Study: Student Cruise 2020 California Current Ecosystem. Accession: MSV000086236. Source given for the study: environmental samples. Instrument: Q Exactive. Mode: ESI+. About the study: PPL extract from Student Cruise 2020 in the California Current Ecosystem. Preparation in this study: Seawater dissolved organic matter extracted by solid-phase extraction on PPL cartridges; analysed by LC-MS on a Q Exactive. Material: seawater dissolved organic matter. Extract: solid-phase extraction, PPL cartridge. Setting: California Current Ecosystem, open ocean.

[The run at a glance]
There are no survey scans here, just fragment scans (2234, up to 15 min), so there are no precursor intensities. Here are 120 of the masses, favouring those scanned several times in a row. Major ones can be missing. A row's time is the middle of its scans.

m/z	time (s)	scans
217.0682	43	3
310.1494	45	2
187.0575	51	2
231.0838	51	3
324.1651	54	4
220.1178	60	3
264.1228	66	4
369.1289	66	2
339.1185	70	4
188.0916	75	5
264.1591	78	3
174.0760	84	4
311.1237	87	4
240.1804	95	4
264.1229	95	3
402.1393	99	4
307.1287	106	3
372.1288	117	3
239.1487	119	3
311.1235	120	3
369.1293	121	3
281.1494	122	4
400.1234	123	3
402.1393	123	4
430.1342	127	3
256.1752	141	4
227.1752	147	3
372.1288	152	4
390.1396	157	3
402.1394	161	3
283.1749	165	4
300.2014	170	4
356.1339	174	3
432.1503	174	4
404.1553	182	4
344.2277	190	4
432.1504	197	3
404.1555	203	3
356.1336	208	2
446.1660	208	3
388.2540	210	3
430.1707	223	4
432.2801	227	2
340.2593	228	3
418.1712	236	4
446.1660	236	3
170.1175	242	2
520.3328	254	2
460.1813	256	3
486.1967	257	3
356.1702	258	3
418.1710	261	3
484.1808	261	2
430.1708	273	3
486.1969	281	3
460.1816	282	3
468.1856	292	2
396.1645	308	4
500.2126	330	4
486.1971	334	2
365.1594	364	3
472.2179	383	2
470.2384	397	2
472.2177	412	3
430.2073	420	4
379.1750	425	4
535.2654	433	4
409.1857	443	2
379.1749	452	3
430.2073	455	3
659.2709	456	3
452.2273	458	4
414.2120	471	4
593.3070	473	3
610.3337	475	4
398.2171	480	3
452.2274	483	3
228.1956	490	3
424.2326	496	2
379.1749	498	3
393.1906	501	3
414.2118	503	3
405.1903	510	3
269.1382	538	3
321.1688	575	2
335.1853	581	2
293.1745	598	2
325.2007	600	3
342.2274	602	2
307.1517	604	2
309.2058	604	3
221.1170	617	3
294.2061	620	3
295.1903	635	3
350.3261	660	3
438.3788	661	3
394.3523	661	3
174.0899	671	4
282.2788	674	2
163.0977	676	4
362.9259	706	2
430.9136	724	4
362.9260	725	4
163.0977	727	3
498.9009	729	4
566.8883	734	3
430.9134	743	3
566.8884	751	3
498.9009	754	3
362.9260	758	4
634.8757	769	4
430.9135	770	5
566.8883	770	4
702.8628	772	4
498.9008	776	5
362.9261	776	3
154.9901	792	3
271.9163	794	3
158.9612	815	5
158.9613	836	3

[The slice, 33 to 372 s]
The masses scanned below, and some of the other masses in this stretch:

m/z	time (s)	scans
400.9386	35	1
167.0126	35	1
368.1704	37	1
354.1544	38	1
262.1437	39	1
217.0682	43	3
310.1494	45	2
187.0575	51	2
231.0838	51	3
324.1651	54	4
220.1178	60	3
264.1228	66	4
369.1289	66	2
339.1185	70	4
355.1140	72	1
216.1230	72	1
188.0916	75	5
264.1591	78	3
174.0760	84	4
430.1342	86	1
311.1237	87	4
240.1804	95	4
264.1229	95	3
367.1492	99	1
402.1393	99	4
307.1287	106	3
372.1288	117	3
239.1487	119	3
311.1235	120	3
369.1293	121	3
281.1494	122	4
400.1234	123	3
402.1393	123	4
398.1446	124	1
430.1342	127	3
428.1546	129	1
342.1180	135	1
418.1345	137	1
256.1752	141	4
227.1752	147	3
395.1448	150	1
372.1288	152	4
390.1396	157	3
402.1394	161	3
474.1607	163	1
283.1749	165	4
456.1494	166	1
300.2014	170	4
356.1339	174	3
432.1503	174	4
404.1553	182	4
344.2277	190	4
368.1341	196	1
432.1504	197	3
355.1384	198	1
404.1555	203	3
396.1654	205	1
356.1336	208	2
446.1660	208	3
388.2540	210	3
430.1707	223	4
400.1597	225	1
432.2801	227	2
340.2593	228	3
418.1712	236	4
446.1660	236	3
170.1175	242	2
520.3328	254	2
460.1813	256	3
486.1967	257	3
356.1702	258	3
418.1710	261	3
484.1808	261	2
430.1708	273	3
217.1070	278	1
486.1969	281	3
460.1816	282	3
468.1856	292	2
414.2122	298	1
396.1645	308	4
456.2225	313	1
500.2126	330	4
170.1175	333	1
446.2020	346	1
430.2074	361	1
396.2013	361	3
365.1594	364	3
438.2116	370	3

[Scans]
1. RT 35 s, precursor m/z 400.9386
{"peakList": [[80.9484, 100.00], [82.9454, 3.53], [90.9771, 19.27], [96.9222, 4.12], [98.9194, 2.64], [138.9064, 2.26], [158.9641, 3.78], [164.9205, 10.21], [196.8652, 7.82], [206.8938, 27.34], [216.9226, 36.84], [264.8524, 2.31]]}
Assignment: Likely inorganic or metal-containing ion.

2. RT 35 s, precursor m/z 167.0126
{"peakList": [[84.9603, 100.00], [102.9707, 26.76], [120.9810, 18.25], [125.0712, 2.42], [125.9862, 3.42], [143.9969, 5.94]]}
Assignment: Likely inorganic or metal-containing ion.

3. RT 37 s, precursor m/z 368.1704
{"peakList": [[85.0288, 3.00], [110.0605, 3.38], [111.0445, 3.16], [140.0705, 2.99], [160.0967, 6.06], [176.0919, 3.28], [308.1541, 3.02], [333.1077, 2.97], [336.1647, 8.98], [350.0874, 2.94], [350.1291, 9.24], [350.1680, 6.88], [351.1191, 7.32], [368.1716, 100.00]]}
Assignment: Small ions: 111.0445 C6H7O2+, 110.0605 C6H8NO+, 85.0288 C4H5O2+.

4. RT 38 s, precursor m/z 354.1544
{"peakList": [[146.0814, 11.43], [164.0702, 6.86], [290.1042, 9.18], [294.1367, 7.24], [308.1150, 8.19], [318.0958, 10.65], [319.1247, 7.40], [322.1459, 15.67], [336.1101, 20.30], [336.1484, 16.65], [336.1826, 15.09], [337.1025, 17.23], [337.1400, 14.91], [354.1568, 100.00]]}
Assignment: Best ion formula, uncertain: C17H24NO7+.

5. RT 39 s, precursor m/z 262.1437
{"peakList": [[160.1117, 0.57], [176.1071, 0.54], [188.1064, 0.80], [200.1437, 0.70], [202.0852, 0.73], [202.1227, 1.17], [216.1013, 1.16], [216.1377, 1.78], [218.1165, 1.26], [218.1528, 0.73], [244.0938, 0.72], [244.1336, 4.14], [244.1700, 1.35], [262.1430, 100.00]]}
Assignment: Best ion formula, uncertain: C15H20NO3+. The call may need more than this one scan.

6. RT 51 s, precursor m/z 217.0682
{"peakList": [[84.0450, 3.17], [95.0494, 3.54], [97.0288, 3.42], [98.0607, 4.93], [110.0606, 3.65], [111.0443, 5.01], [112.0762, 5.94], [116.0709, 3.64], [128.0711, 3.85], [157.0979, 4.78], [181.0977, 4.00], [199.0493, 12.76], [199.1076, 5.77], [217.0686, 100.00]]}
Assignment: Best ion formula, uncertain: C7H14NaO6+. A better scan would help confirm this.

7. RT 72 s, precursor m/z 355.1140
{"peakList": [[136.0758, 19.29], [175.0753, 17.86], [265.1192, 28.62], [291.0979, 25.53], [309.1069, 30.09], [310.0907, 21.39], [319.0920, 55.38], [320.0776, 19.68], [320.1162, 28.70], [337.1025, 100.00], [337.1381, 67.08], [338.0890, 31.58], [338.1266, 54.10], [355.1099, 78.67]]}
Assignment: Likely formula C15H18N2O8 ([M+H]+, ion C15H19N2O8+).

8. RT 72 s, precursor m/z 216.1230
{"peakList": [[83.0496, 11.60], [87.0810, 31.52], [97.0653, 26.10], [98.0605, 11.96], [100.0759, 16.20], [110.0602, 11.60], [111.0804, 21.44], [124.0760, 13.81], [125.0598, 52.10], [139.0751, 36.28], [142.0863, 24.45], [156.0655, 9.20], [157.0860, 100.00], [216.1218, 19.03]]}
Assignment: Likely formula C10H17NO4 ([M+H]+, ion C10H18NO4+).
Assigned peaks: 83.0496 = C5H7O+ (loss of C5H11NO3); 87.0810 = C5H11O+ (loss of C5H7NO3); 97.0653 = C6H9O+ (loss of C4H9NO3); 98.0605 = C5H8NO+ (loss of C5H10O3); 100.0759 = C5H10NO+ (loss of C5H8O3); 110.0602 = C6H8NO+ (loss of C4H10O3); 111.0804 = C7H11O+ (loss of C3H7NO3); 124.0760 = C7H10NO+ (loss of C3H8O3); 125.0598 = C7H9O2+ (loss of C3H9NO2); 139.0751 = C8H11O2+ (loss of C2H7NO2); 142.0863 = C7H12NO2+ (loss of C3H6O2); 156.0655 = C7H10NO3+ (loss of C3H8O); 157.0860 = C8H13O3+ (loss of C2H5NO); 216.1218 = C10H18NO4+ precursor

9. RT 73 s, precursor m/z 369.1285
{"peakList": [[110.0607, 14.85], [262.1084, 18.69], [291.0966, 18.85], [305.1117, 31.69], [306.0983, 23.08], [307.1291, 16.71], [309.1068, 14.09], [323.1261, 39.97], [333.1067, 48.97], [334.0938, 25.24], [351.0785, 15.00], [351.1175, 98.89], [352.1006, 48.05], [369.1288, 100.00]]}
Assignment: Small ions: 110.0607 C6H8NO+.

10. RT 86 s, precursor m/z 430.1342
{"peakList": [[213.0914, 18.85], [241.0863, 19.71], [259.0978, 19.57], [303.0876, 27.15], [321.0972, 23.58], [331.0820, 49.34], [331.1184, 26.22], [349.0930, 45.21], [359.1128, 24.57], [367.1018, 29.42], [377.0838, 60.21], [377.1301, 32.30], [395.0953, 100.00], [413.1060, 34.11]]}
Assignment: Likely formula C18H20O11 ([M+NH4]+, ion C18H24NO11+).
Assigned peaks: 213.0914 = C14H13O2+; 241.0863 = C15H13O3+; 259.0978 = C15H15O4+ (loss of C3H9NO7); 303.0876 = C16H15O6+; 321.0972 = C16H17O7+ (loss of C2H7NO4); 331.0820 = C17H15O7+; 349.0930 = C17H17O8+

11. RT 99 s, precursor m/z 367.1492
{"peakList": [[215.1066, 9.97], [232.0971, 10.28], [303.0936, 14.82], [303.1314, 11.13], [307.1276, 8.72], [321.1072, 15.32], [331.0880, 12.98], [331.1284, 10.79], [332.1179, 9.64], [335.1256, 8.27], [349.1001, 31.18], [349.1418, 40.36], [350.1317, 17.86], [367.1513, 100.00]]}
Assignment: Precursor loses 2 H2O to 331.1284.

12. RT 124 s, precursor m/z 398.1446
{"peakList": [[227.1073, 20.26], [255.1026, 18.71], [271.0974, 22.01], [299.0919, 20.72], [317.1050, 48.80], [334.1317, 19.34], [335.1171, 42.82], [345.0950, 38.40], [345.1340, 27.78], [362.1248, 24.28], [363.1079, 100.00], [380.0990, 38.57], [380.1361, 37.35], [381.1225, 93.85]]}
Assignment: Ion formula C18H24NO9+; adduct and structure open. A better scan would help confirm this.

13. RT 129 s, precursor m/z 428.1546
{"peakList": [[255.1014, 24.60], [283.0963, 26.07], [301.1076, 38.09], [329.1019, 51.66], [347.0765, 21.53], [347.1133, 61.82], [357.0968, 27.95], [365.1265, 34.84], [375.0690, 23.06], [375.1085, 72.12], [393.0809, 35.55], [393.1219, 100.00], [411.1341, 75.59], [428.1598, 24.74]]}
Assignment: Likely formula C19H22O10 ([M+NH4]+, ion C19H26NO10+).
Assigned peaks: 255.1014 = C16H15O3+; 283.0963 = C17H15O4+; 301.1076 = C17H17O5+; 329.1019 = C18H17O6+; 347.0765 = C17H15O8+; 347.1133 = C18H19O7+; 357.0968 = C19H17O7+; 375.1085 = C19H19O8+ (loss of 2 H2O + NH3); 428.1598 = C19H26NO10+ precursor

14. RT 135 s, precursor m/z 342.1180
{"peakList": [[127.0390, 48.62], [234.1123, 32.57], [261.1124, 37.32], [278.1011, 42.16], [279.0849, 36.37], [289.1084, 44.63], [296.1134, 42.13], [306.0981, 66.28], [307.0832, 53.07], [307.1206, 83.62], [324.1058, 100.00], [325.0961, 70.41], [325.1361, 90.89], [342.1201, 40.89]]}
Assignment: Likely formula C15H19NO8 ([M+H]+, ion C15H20NO8+).
Assigned peaks: 127.0390 = C6H7O3+; 234.1123 = C13H16NO3+ (loss of C2H4O5); 296.1134 = C14H18NO6+ (loss of CH2O2); 306.0981 = C15H16NO6+ (loss of 2 H2O); 342.1201 = C15H20NO8+ precursor

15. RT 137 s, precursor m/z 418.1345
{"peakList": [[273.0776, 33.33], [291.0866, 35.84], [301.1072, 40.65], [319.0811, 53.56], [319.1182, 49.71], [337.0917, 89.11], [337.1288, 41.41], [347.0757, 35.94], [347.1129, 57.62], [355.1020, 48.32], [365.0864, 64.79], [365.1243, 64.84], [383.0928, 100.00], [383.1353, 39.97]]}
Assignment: Best ion formula, uncertain: C17H24NO11+.

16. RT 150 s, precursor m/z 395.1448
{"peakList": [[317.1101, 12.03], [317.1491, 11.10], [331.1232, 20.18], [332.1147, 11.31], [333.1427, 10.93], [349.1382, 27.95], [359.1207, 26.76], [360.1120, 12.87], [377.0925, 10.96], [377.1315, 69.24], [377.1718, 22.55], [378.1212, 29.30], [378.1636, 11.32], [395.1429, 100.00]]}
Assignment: Unknown.

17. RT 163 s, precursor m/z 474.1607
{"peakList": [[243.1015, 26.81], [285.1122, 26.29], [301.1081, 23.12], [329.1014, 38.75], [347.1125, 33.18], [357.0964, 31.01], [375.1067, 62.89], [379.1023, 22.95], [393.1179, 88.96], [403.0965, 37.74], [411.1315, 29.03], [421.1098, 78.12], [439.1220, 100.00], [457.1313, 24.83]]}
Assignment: Likely formula C20H24O12 ([M+NH4]+, ion C20H28NO12+).

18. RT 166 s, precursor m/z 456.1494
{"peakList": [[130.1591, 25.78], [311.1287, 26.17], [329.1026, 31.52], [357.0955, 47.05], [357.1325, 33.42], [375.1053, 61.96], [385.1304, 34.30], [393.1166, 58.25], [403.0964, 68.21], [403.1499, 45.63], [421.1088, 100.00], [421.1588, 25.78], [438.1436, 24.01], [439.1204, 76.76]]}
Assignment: Best ion formula, uncertain: C20H26NO11+.

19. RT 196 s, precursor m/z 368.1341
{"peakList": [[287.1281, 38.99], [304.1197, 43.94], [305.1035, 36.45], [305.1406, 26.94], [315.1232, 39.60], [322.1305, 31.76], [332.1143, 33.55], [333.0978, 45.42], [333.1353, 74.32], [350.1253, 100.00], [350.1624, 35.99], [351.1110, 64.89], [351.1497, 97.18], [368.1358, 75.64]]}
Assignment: Best ion formula, uncertain: C17H22NO8+.
Assigned peaks: 304.1197 = C16H18NO5+ (loss of CH2O2 + H2O); 305.1035 = C16H17O6+ (loss of CH5NO2); 322.1305 = C16H20NO6+ (loss of CH2O2); 332.1143 = C17H18NO6+ (loss of 2 H2O); 333.0978 = C17H17O7+ (loss of H2O + NH3); 350.1253 = C17H20NO7+ (loss of H2O); 368.1358 = C17H22NO8+ precursor

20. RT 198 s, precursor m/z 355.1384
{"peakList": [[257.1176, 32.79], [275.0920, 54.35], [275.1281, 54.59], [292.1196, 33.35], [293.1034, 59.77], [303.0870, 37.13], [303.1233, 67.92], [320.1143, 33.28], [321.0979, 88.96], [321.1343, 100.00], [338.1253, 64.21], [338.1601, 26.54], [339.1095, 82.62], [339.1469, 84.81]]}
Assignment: Likely formula C17H22O8 ([M+H]+, ion C17H23O8+).
Assigned peaks: 257.1176 = C16H17O3+; 275.0920 = C15H15O5+; 275.1281 = C16H19O4+ (loss of CH4O4); 293.1034 = C15H17O6+ (loss of C2H6O2); 303.0870 = C16H15O6+; 321.0979 = C16H17O7+; 339.1095 = C16H19O8+ (loss of CH4)

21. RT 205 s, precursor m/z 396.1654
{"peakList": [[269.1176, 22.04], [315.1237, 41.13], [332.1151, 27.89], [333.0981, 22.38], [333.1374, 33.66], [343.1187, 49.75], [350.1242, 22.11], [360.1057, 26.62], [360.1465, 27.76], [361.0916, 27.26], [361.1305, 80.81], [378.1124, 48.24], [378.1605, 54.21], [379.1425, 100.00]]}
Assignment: Precursor loses H2O + NH3 to 361.1305, 2 H2O to 360.1465, C2H6O to 350.1242.

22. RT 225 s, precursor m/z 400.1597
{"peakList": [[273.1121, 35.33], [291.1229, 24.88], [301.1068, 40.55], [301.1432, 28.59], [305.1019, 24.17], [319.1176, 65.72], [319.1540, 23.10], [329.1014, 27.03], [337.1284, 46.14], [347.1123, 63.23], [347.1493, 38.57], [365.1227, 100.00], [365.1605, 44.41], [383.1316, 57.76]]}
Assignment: Likely formula C18H22O9 ([M+NH4]+, ion C18H26NO9+).
Assigned peaks: 273.1121 = C16H17O4+; 291.1229 = C16H19O5+ (loss of C2H7NO4); 305.1019 = C16H17O6+; 319.1176 = C17H19O6+; 337.1284 = C17H21O7+ (loss of CH5NO2)

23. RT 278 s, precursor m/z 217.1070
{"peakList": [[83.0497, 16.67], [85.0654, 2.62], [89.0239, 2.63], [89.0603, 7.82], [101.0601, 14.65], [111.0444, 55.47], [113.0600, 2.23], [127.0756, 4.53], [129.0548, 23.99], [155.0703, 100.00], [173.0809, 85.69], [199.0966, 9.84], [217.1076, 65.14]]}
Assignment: [M+H]+ of C10H16O5; best candidate, uncertain: Lactone G (AA-DEG), O=C1CCCCC(=O)OCCOCCO1.
Candidates for C10H16O5 [M+H]+, with the chance of each: 0.63 Lactone G (AA-DEG), O=C1CCCCC(=O)OCCOCCO1; 0.37 not listed
Assigned peaks: 83.0497 = C5H7O+ (loss of C5H10O4); 89.0603 = C4H9O2+ (loss of C6H8O3); 101.0601 = C5H9O2+ (loss of C5H8O3); 111.0444 = C6H7O2+ (loss of C4H10O3); 127.0756 = C7H11O2+ (loss of C3H6O3); 129.0548 = C6H9O3+ (loss of C4H8O2); 155.0703 = C8H11O3+ (loss of C2H6O2); 173.0809 = C8H13O4+ (loss of C2H4O); 199.0966 = C10H15O4+ (loss of H2O); 217.1076 = C10H17O5+ precursor

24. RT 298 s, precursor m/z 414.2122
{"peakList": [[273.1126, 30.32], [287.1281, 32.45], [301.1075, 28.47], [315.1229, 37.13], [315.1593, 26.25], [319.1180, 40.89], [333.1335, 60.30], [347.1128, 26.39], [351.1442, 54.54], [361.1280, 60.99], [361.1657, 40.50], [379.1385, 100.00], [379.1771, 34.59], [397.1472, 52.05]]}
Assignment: Likely formula C20H28O8 ([M+NH4]+, ion C20H32NO8+).
Assigned peaks: 287.1281 = C17H19O4+; 301.1075 = C17H17O5+; 315.1229 = C18H19O5+; 315.1593 = C19H23O4+; 319.1180 = C17H19O6+; 333.1335 = C18H21O6+; 351.1442 = C18H23O7+; 361.1657 = C20H25O6+ (loss of 2 H2O + NH3); 379.1771 = C20H27O7+ (loss of H2O + NH3)

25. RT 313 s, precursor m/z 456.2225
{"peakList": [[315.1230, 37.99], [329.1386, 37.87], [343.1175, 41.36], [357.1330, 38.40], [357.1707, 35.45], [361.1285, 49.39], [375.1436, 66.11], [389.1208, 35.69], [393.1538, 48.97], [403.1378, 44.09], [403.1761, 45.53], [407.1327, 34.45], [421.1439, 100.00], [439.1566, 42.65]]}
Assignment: Likely formula C22H30O9 ([M+NH4]+, ion C22H34NO9+). Some main peaks are unassigned, so the spectrum may be mixed.

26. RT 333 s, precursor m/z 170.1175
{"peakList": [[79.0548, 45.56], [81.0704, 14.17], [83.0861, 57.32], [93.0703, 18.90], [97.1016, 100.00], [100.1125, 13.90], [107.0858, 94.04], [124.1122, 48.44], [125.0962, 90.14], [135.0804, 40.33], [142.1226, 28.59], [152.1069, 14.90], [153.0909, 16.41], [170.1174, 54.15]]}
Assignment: Ion formula C9H16NO2+; adduct and structure open. May be an in-source fragment.
Assigned peaks: 79.0548 = C6H7+ (loss of C3H9NO2); 81.0704 = C6H9+ (loss of C3H7NO2); 83.0861 = C6H11+ (loss of C3H5NO2); 93.0703 = C7H9+ (loss of C2H7NO2); 97.1016 = C7H13+ (loss of C2H3NO2); 100.1125 = C6H14N+ (loss of C3H2O2); 107.0858 = C8H11+ (loss of CH5NO2); 124.1122 = C8H14N+ (loss of CH2O2); 125.0962 = C8H13O+ (loss of CH3NO); 135.0804 = C9H11O+ (loss of H2O + NH3); 142.1226 = C8H16NO+ (loss of CO); 152.1069 = C9H14NO+ (loss of H2O); 153.0909 = C9H13O2+ (loss of NH3); 170.1174 = C9H16NO2+ precursor

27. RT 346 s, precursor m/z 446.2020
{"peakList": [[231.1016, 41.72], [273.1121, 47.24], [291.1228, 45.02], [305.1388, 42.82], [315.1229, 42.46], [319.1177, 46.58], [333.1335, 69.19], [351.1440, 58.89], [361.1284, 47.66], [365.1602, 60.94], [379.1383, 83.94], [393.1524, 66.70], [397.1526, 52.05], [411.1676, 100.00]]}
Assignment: Likely formula C20H28O10 ([M+NH4]+, ion C20H32NO10+).
Assigned peaks: 231.1016 = C14H15O3+; 305.1388 = C17H21O5+; 315.1229 = C18H19O5+; 319.1177 = C17H19O6+; 333.1335 = C18H21O6+; 351.1440 = C18H23O7+; 361.1284 = C19H21O7+; 365.1602 = C19H25O7+; 411.1676 = C20H27O9+ (loss of H2O + NH3)

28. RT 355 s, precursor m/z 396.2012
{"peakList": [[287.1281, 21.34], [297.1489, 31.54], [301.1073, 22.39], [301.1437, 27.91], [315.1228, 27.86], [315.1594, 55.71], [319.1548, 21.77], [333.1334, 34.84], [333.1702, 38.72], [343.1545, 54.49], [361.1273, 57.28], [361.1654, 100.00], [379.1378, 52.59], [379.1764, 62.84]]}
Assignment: Likely formula C20H26O7 ([M+NH4]+, ion C20H30NO7+).
Assigned peaks: 287.1281 = C17H19O4+; 297.1489 = C19H21O3+; 301.1073 = C17H17O5+; 301.1437 = C18H21O4+; 315.1228 = C18H19O5+; 315.1594 = C19H23O4+; 319.1548 = C18H23O5+ (loss of C2H7NO2); 333.1334 = C18H21O6+; 333.1702 = C19H25O5+ (loss of CH5NO2); 343.1545 = C20H23O5+ (loss of 2 H2O + NH3); 361.1654 = C20H25O6+ (loss of H2O + NH3); 379.1764 = C20H27O7+ (loss of NH3)

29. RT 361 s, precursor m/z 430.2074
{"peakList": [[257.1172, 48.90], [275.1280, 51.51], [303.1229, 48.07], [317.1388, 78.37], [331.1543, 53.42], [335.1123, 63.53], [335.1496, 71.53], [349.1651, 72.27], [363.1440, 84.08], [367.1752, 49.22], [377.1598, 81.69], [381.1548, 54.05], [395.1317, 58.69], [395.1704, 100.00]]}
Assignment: Likely formula C20H28O9 ([M+NH4]+, ion C20H32NO9+).
Assigned peaks: 303.1229 = C17H19O5+; 317.1388 = C18H21O5+; 331.1543 = C19H23O5+; 335.1496 = C18H23O6+; 349.1651 = C19H25O6+; 363.1440 = C19H23O7+; 367.1752 = C19H27O7+ (loss of CH5NO2); 377.1598 = C20H25O7+ (loss of 2 H2O + NH3); 381.1548 = C19H25O8+; 395.1704 = C20H27O8+ (loss of H2O + NH3)

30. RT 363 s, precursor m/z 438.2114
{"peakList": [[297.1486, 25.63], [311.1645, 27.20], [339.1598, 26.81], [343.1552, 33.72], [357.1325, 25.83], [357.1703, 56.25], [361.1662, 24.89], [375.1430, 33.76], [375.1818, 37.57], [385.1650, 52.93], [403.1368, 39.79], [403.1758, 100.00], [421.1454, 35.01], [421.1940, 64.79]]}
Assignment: Likely formula C22H28O8 ([M+NH4]+, ion C22H32NO8+).
Assigned peaks: 297.1486 = C19H21O3+; 311.1645 = C20H23O3+; 339.1598 = C21H23O4+; 343.1552 = C20H23O5+; 357.1703 = C21H25O5+; 361.1662 = C20H25O6+ (loss of C2H7NO2); 375.1818 = C21H27O6+ (loss of CH5NO2); 385.1650 = C22H25O6+ (loss of 2 H2O + NH3); 403.1758 = C22H27O7+ (loss of H2O + NH3)

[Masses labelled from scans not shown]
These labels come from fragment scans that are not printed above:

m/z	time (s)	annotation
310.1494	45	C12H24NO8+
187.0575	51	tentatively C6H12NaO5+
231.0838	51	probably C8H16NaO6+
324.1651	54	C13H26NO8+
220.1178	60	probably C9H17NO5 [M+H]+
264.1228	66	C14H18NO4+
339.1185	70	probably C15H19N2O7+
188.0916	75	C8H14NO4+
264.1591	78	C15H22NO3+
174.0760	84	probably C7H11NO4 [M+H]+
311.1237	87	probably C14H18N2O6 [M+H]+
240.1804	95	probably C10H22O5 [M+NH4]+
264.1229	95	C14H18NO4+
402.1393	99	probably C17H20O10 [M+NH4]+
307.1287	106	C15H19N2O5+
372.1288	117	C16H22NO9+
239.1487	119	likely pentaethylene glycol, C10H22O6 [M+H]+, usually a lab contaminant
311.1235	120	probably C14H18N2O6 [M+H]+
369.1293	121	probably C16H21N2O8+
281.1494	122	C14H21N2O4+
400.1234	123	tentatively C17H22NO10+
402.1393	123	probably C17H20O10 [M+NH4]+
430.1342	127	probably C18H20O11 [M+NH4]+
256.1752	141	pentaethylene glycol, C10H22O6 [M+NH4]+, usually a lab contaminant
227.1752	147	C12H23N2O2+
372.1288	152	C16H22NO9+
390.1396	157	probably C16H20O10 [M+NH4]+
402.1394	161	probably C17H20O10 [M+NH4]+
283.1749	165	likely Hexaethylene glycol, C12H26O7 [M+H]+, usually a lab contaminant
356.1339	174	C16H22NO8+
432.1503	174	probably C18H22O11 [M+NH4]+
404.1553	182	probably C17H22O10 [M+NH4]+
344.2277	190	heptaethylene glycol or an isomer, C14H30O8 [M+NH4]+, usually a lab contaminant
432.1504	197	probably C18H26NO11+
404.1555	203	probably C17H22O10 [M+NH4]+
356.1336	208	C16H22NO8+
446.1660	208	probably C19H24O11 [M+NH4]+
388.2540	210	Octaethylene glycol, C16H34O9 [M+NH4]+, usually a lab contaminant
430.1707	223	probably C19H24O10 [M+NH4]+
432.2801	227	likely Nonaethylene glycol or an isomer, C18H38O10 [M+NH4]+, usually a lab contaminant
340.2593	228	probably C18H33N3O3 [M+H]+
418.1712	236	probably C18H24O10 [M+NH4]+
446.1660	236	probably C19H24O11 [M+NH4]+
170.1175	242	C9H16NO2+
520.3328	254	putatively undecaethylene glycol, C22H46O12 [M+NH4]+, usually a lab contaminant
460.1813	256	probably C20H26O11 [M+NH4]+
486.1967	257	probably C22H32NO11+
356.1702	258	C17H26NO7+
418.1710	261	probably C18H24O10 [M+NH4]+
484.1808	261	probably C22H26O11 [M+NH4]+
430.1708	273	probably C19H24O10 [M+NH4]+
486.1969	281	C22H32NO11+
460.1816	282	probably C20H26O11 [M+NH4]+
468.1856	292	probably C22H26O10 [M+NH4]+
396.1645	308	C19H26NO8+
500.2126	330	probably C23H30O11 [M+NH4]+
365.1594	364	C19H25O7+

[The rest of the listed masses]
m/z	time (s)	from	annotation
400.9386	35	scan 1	probably an inorganic or metal-containing ion
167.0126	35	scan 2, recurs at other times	probably an inorganic or metal-containing ion (perhaps background, or a peak's tail)
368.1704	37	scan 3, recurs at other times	unlabelled (perhaps background, or a peak's tail)
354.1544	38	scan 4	tentatively C17H24NO7+
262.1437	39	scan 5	tentatively C15H20NO3+
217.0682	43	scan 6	tentatively C7H14NaO6+
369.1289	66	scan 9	unlabelled
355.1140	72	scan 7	probably C15H18N2O8 [M+H]+
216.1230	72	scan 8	probably C10H17NO4 [M+H]+
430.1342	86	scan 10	probably C18H20O11 [M+NH4]+
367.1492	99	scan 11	unlabelled
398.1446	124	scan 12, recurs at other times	probably C18H24NO9+ (perhaps background, or a peak's tail)
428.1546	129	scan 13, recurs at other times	probably C19H22O10 [M+NH4]+ (perhaps background, or a peak's tail)
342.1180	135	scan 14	probably C15H19NO8 [M+H]+
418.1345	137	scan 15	tentatively C17H24NO11+
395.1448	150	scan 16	unlabelled
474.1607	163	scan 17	probably C20H24O12 [M+NH4]+
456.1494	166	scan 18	tentatively C20H26NO11+
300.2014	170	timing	probably [M+NH4]+ of the molecule that gives 283.1749 (likely Hexaethylene glycol), usually a lab contaminant
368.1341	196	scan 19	tentatively C17H22NO8+
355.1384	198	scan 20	probably C17H22O8 [M+H]+
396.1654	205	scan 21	unlabelled
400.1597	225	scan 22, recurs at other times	probably C18H22O9 [M+NH4]+ (perhaps background, or a peak's tail)
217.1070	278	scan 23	tentatively Lactone G (AA-DEG), C10H16O5 [M+H]+, usually a lab contaminant
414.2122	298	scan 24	probably C20H28O8 [M+NH4]+
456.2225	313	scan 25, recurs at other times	probably C22H30O9 [M+NH4]+ (the spectrum may be mixed) (perhaps background, or a peak's tail)
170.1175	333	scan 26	C9H16NO2+
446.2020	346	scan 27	probably C20H28O10 [M+NH4]+
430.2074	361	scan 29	probably C20H28O9 [M+NH4]+
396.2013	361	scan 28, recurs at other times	probably C20H26O7 [M+NH4]+ (perhaps background, or a peak's tail)
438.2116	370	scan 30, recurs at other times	probably C22H28O8 [M+NH4]+ (perhaps background, or a peak's tail)

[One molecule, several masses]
- At 165 s, 2 masses probably come from one molecule, likely Hexaethylene glycol (C12H26O7), usually a lab contaminant: 283.1749 [M+H]+ and 300.2014 [M+NH4]+.